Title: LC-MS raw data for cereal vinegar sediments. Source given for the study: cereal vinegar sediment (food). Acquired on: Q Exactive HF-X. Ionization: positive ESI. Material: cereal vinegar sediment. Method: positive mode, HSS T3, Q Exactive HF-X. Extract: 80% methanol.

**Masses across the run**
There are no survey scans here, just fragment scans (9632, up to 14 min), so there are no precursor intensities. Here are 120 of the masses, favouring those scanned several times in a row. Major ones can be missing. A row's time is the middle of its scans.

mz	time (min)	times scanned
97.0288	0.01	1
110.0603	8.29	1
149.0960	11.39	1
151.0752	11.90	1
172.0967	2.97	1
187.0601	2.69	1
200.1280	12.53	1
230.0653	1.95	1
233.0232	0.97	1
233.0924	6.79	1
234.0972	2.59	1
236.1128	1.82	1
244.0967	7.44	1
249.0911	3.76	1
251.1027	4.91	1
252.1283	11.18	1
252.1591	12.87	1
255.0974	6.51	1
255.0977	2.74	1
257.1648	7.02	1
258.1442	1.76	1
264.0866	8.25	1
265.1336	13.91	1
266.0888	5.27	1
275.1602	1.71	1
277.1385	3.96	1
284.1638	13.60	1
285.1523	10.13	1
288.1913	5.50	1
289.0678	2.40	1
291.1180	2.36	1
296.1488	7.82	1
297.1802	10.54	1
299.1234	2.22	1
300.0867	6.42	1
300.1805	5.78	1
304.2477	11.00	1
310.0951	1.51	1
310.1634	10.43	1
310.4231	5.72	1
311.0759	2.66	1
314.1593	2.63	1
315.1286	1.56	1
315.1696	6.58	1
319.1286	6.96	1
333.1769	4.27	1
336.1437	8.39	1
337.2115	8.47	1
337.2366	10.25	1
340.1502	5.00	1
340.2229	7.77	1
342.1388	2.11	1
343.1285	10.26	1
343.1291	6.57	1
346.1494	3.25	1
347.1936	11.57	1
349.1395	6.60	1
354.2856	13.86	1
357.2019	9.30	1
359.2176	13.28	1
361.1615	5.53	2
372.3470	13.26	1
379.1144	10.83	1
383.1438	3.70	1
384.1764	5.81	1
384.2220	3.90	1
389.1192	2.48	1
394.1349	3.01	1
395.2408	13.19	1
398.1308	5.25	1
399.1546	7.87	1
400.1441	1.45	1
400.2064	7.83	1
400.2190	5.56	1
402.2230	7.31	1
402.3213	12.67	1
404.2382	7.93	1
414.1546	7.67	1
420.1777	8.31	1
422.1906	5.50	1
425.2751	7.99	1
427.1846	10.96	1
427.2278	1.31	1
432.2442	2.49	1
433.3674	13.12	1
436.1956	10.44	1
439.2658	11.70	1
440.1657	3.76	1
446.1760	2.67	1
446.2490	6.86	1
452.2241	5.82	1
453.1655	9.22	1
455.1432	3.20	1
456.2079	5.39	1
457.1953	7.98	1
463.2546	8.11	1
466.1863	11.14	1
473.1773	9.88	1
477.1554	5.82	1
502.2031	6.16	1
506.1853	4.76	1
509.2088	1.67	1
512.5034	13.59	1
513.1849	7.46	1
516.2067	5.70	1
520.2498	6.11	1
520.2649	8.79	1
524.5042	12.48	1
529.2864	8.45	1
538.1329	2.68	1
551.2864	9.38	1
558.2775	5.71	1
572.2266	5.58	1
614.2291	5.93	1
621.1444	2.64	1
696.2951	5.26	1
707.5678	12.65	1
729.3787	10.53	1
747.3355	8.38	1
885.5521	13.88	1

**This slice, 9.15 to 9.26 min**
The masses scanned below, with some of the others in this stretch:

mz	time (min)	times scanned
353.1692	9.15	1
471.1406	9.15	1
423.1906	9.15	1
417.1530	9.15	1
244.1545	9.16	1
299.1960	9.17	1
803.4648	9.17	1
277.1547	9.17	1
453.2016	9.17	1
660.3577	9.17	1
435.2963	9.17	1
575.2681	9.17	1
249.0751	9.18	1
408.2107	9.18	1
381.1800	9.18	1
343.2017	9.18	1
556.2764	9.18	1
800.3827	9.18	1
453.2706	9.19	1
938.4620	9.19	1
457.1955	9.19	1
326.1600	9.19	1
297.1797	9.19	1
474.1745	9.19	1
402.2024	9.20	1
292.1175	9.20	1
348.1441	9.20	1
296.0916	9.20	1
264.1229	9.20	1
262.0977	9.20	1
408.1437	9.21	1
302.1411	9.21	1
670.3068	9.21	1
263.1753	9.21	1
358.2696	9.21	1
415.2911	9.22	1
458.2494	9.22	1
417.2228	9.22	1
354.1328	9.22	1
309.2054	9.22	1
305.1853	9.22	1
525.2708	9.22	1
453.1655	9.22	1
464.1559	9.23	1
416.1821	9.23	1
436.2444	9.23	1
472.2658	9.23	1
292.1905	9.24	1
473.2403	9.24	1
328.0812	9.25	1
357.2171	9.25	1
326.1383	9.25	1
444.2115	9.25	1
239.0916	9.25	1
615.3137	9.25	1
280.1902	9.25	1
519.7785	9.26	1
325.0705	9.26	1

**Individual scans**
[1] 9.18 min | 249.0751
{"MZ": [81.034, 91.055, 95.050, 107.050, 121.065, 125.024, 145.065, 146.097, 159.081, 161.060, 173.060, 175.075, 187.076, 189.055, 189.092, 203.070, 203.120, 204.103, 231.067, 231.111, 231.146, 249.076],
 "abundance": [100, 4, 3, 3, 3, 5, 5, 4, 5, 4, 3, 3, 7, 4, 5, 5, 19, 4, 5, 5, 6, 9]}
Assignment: Assigned ions: 231.067 C13H11O4+, 187.076 C12H11O2+, 159.081 C11H11O+, 145.065 C10H9O+, 125.024 C6H5O3+, 81.034 C5H5O+. Best ion formula, uncertain: C13H13O5+.

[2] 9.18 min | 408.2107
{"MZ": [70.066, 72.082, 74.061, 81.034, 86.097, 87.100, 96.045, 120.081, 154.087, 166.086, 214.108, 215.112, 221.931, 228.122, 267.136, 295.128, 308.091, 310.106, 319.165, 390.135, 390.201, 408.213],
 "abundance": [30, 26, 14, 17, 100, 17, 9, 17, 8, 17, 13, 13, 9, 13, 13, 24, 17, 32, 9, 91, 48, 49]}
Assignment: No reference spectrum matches. Formula: undetermined. Low-mass fragments fit 120.081 C8H10N+, 86.097 C5H12N+, 81.034 C5H5O+, 74.061 C3H8NO+, 72.082 C4H10N+. Commonly read as 120.081 (phenylalanine immonium), 86.097 (leucine or isoleucine immonium), though other structures fit.

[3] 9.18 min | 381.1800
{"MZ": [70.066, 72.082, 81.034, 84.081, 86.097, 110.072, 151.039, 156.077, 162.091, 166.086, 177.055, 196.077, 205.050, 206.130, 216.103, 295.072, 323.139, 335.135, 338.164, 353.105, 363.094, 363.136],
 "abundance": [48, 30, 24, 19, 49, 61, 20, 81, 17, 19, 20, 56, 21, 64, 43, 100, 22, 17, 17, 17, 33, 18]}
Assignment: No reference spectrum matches. Candidate ion formulas, none certain: C14H29N4O6S+, score 0.18. Low-mass fragments fit 156.077 C6H10N3O2+, 110.072 C5H8N3+, 86.097 C5H12N+, 72.082 C4H10N+, 70.066 C4H8N+. Commonly read as 110.072 (histidine immonium), 86.097 (leucine or isoleucine immonium), 70.066 (proline immonium), though other structures fit.

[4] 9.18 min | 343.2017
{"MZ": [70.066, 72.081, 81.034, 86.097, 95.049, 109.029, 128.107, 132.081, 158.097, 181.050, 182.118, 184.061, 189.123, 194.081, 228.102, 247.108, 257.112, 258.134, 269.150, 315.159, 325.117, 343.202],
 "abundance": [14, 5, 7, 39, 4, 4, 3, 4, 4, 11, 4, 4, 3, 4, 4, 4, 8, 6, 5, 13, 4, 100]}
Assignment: Best ion formula, uncertain: C20H27N2O3+.

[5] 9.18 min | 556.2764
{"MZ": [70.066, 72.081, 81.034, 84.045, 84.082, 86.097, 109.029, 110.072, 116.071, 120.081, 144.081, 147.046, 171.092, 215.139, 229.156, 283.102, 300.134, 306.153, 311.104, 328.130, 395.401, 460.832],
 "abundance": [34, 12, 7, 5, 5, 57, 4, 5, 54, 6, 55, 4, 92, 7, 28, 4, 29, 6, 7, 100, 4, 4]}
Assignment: Likely formula C28H37N5O7 ([M+H]+, ion C28H38N5O7+).

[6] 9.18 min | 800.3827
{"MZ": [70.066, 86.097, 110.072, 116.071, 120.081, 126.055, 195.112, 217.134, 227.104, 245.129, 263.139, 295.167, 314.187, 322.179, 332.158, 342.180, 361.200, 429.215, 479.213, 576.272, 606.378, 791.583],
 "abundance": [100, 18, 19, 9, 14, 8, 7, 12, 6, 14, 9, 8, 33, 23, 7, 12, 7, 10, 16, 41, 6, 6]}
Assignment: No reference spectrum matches. Formula: undetermined. Low-mass fragments fit 126.055 C6H8NO2+, 116.071 C5H10NO2+, 110.072 C5H8N3+, 86.097 C5H12N+. Commonly read as 110.072 (histidine immonium), 86.097 (leucine or isoleucine immonium), though other structures fit.

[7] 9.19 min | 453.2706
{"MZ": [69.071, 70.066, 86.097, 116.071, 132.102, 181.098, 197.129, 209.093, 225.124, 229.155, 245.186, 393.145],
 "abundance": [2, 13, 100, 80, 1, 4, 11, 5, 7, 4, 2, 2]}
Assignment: Peaks explained: 225.124 C11H17N2O3+, 209.093 C10H13N2O3+, 197.129 C10H17N2O2+, 116.071 C5H10NO2+, 86.097 C5H12N+, 70.066 C4H8N+. The ion is C22H37N4O6+.

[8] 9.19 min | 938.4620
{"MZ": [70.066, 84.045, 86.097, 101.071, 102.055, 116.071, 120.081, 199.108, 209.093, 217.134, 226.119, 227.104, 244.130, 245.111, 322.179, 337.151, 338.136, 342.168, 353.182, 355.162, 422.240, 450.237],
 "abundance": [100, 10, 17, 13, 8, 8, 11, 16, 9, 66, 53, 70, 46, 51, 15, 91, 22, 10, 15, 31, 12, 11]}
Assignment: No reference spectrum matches. Formula: undetermined. Low-mass fragments fit 120.081 C8H10N+, 102.055 C4H8NO2+, 101.071 C4H9N2O+, 86.097 C5H12N+, 84.045 C4H6NO+. Commonly read as 86.097 (leucine or isoleucine immonium), though other structures fit.

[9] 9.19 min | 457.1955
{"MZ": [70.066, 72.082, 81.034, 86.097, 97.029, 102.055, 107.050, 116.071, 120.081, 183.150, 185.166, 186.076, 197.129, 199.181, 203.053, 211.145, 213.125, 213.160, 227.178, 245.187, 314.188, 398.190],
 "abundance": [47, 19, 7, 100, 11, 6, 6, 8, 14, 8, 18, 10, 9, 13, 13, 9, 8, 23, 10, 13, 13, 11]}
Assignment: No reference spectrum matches. Formula: undetermined. Low-mass fragments fit 120.081 C8H10N+, 116.071 C5H10NO2+, 97.029 C5H5O2+, 86.097 C5H12N+, 81.034 C5H5O+. Commonly read as 86.097 (leucine or isoleucine immonium), though other structures fit.

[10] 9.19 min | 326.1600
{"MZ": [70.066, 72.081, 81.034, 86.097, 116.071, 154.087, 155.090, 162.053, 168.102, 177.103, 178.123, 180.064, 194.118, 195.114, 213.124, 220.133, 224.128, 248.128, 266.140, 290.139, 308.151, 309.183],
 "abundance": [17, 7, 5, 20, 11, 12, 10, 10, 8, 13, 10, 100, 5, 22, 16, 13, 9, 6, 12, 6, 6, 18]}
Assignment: The ion is C16H24NO6+.

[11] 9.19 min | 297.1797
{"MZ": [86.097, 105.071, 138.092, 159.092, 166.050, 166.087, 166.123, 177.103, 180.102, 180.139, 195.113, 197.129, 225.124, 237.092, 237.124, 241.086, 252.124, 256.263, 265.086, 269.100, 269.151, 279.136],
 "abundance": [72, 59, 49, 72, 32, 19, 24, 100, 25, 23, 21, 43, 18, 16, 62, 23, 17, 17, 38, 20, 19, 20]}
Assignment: Best ion formula, uncertain: C15H25N2O4+. This scan alone may not settle the call.

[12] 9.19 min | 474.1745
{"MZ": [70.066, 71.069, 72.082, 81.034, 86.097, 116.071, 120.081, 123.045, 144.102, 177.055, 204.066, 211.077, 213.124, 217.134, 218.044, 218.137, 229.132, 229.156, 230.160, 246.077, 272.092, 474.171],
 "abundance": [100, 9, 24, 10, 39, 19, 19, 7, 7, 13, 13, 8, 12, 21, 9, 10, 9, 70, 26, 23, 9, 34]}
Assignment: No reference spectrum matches. Formula: undetermined. Low-mass fragments fit 120.081 C8H10N+, 116.071 C5H10NO2+, 86.097 C5H12N+, 81.034 C5H5O+, 70.066 C4H8N+. Commonly read as 120.081 (phenylalanine immonium), 86.097 (leucine or isoleucine immonium), 70.066 (proline immonium), though other structures fit.

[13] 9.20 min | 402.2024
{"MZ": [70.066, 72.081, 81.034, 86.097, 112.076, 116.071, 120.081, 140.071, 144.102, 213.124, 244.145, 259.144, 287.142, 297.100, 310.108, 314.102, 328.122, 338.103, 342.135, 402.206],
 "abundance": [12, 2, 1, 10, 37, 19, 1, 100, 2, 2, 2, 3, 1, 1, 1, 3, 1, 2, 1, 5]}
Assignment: Assigned ions: 140.071 C7H10NO2+, 112.076 C6H10NO+. Likely formula C21H27N3O5 ([M+H]+, ion C21H28N3O5+). Likely class: Polypeptides.
Chance of each structure for C21H27N3O5 [M+H]+: CC(=O)N1CCCC1C(=O)NC(Cc1ccccc1)C(=O)N1CCCC1C(=O)O (in silico), p=20%; not listed, p=80%

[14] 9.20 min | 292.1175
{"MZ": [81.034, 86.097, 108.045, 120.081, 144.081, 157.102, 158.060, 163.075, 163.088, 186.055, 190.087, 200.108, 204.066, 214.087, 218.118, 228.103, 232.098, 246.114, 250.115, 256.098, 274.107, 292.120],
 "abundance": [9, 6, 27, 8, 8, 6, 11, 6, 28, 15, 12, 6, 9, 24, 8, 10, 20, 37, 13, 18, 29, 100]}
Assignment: Best ion formula, uncertain: C15H18NO5+.

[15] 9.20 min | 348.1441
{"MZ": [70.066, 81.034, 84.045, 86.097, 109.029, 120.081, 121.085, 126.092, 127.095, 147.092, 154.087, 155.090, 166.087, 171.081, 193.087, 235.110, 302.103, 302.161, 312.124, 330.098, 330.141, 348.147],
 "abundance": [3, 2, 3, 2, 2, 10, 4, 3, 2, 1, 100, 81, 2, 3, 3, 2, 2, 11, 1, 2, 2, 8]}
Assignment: Best ion formula, uncertain: C18H22NO6+. This scan alone may not settle the call.
Chance of each structure for C18H21NO6 [M+H]+: Evoxine, COc1c2ccoc2nc2c(OC)c(OCC(O)C(C)(C)O)ccc12, p=17%; not listed, p=83%

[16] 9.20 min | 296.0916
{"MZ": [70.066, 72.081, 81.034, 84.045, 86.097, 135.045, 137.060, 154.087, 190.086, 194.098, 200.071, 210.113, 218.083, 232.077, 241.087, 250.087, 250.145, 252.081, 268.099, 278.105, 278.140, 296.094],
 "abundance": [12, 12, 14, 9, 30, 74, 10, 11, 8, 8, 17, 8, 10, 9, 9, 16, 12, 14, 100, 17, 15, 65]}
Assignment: The ion is C17H14NO4+.

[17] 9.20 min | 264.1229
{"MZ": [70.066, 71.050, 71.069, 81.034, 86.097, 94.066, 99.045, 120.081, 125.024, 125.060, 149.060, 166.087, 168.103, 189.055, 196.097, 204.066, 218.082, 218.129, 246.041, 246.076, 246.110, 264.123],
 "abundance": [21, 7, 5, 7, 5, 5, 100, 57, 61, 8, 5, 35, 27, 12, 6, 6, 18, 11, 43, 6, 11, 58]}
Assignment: The ion is C14H18NO4+. Likely class: Carboxylic acids and derivatives.

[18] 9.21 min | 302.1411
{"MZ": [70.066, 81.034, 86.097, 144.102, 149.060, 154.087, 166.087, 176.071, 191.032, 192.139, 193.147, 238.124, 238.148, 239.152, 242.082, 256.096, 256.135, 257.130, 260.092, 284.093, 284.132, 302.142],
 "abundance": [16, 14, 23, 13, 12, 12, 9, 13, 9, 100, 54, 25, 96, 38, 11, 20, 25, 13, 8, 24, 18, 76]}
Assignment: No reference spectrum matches. Candidate ion formulas, none certain: C14H24NO4S+, score 0.21. Mass differences fit H2O to 284.132. Low-mass fragments fit 154.087 C8H12NO2+, 86.097 C5H12N+, 81.034 C5H5O+, 70.066 C4H8N+. Commonly read as 86.097 (leucine or isoleucine immonium), 70.066 (proline immonium), though other structures fit.

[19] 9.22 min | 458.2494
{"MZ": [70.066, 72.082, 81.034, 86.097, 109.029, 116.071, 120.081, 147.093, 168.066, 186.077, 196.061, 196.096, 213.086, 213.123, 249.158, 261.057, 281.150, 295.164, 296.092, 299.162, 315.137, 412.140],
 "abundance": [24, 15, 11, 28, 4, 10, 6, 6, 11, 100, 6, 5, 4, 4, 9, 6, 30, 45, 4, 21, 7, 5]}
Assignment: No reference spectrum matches. Candidate ion formulas, none certain: C21H36N3O8+, score 0.34. Low-mass fragments fit 116.071 C5H10NO2+, 86.097 C5H12N+, 81.034 C5H5O+, 72.082 C4H10N+, 70.066 C4H8N+. Commonly read as 86.097 (leucine or isoleucine immonium), 70.066 (proline immonium), though other structures fit.

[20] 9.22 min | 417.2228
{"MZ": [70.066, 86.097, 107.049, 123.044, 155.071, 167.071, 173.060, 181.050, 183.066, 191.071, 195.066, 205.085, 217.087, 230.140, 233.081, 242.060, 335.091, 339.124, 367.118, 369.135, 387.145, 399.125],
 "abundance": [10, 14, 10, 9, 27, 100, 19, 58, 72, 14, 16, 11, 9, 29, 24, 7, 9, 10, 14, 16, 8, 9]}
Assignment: Best ion formula, uncertain: C19H33N2O8+.

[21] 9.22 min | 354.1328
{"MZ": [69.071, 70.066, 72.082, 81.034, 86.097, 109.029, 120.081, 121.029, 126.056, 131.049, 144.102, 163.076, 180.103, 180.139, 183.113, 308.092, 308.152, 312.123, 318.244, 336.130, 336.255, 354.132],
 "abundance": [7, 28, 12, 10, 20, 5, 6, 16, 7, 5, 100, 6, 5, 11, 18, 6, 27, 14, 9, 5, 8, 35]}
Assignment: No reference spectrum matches. Candidate ion formulas, none certain: C20H20NO5+, score 0.33; C12H24N3O7S+, score 0.10. Low-mass fragments fit 144.102 C7H14NO2+, 126.056 C6H8NO2+, 86.097 C5H12N+, 81.034 C5H5O+, 70.066 C4H8N+. Commonly read as 86.097 (leucine or isoleucine immonium), 70.066 (proline immonium), though other structures fit.

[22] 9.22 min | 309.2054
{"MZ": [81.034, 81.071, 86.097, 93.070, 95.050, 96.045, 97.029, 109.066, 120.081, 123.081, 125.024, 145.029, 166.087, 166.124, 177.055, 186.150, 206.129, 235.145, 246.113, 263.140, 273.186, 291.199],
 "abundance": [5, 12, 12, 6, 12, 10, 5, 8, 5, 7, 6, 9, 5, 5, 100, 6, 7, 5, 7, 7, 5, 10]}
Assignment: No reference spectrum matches. Formula: undetermined. Low-mass fragments fit 109.066 C7H9O+, 96.045 C5H6NO+, 95.050 C6H7O+, 86.097 C5H12N+, 81.071 C6H9+.

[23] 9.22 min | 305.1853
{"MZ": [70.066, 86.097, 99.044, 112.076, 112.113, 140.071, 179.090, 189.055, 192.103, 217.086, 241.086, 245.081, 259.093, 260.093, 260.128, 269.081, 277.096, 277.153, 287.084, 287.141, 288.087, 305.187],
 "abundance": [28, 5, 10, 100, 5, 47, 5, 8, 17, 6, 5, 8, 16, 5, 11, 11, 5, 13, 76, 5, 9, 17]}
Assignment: Best ion formula, uncertain: C17H25N2O3+. This ion alone may not settle the call.

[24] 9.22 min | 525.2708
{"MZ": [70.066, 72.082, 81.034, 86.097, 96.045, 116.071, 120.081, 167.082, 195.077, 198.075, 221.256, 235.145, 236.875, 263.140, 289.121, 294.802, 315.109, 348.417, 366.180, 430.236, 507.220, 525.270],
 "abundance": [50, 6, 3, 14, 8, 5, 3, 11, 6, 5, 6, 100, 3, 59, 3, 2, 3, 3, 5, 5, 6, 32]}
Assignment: Best ion formula, uncertain: C28H37N4O6+. Likely class: Carboxylic acids and derivatives.

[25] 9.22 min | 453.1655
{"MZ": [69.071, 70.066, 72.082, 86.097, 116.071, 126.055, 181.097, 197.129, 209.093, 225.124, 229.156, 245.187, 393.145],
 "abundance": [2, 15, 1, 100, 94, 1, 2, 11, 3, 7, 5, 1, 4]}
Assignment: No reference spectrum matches. Candidate ion formulas, none certain: C24H25N2O7+, score 0.83. If right, neutral C24H24N2O7, [M+H]+. Low-mass fragments fit 116.071 C5H10NO2+, 86.097 C5H12N+, 70.066 C4H8N+. Commonly read as 86.097 (leucine or isoleucine immonium), 70.066 (proline immonium), though other structures fit.

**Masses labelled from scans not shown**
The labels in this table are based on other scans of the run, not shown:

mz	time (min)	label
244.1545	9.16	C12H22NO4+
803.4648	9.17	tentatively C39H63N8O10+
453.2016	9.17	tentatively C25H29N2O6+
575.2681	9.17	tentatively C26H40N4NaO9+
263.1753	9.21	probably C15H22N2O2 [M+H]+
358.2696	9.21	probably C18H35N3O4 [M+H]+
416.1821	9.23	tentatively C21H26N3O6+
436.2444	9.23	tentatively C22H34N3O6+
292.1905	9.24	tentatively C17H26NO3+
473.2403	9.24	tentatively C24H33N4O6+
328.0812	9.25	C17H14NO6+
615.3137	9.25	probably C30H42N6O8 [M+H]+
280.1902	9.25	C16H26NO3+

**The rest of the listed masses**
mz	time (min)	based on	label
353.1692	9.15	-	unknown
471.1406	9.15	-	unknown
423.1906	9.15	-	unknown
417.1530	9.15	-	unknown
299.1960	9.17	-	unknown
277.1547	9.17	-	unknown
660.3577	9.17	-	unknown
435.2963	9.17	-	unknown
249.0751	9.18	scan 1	tentatively C13H13O5+
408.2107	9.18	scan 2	unknown
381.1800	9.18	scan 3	unknown
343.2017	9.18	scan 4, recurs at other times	tentatively C20H27N2O3+ (perhaps background, or a peak's tail)
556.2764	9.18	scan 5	probably C28H37N5O7 [M+H]+
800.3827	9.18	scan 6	unknown
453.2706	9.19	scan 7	C22H37N4O6+
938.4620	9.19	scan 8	unknown
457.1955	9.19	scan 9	unknown
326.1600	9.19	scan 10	C16H24NO6+
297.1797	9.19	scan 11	tentatively C15H25N2O4+
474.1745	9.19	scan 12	unknown
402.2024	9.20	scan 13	probably C21H27N3O5 [M+H]+
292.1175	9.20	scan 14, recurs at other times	tentatively C15H18NO5+ (perhaps background, or a peak's tail)
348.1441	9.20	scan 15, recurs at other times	tentatively C18H22NO6+ (perhaps background, or a peak's tail)
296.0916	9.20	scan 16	C17H14NO4+
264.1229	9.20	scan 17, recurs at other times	C14H18NO4+ (perhaps background, or a peak's tail)
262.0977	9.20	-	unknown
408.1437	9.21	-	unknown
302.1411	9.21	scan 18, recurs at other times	unknown (perhaps background, or a peak's tail)
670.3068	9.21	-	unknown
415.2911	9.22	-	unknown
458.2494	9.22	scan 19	unknown
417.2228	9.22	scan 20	tentatively C19H33N2O8+
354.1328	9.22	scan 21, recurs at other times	unknown (perhaps background, or a peak's tail)
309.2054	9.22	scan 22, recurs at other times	unknown (perhaps background, or a peak's tail)
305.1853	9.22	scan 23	tentatively C17H25N2O3+
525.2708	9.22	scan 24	tentatively C28H37N4O6+
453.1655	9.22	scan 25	unknown
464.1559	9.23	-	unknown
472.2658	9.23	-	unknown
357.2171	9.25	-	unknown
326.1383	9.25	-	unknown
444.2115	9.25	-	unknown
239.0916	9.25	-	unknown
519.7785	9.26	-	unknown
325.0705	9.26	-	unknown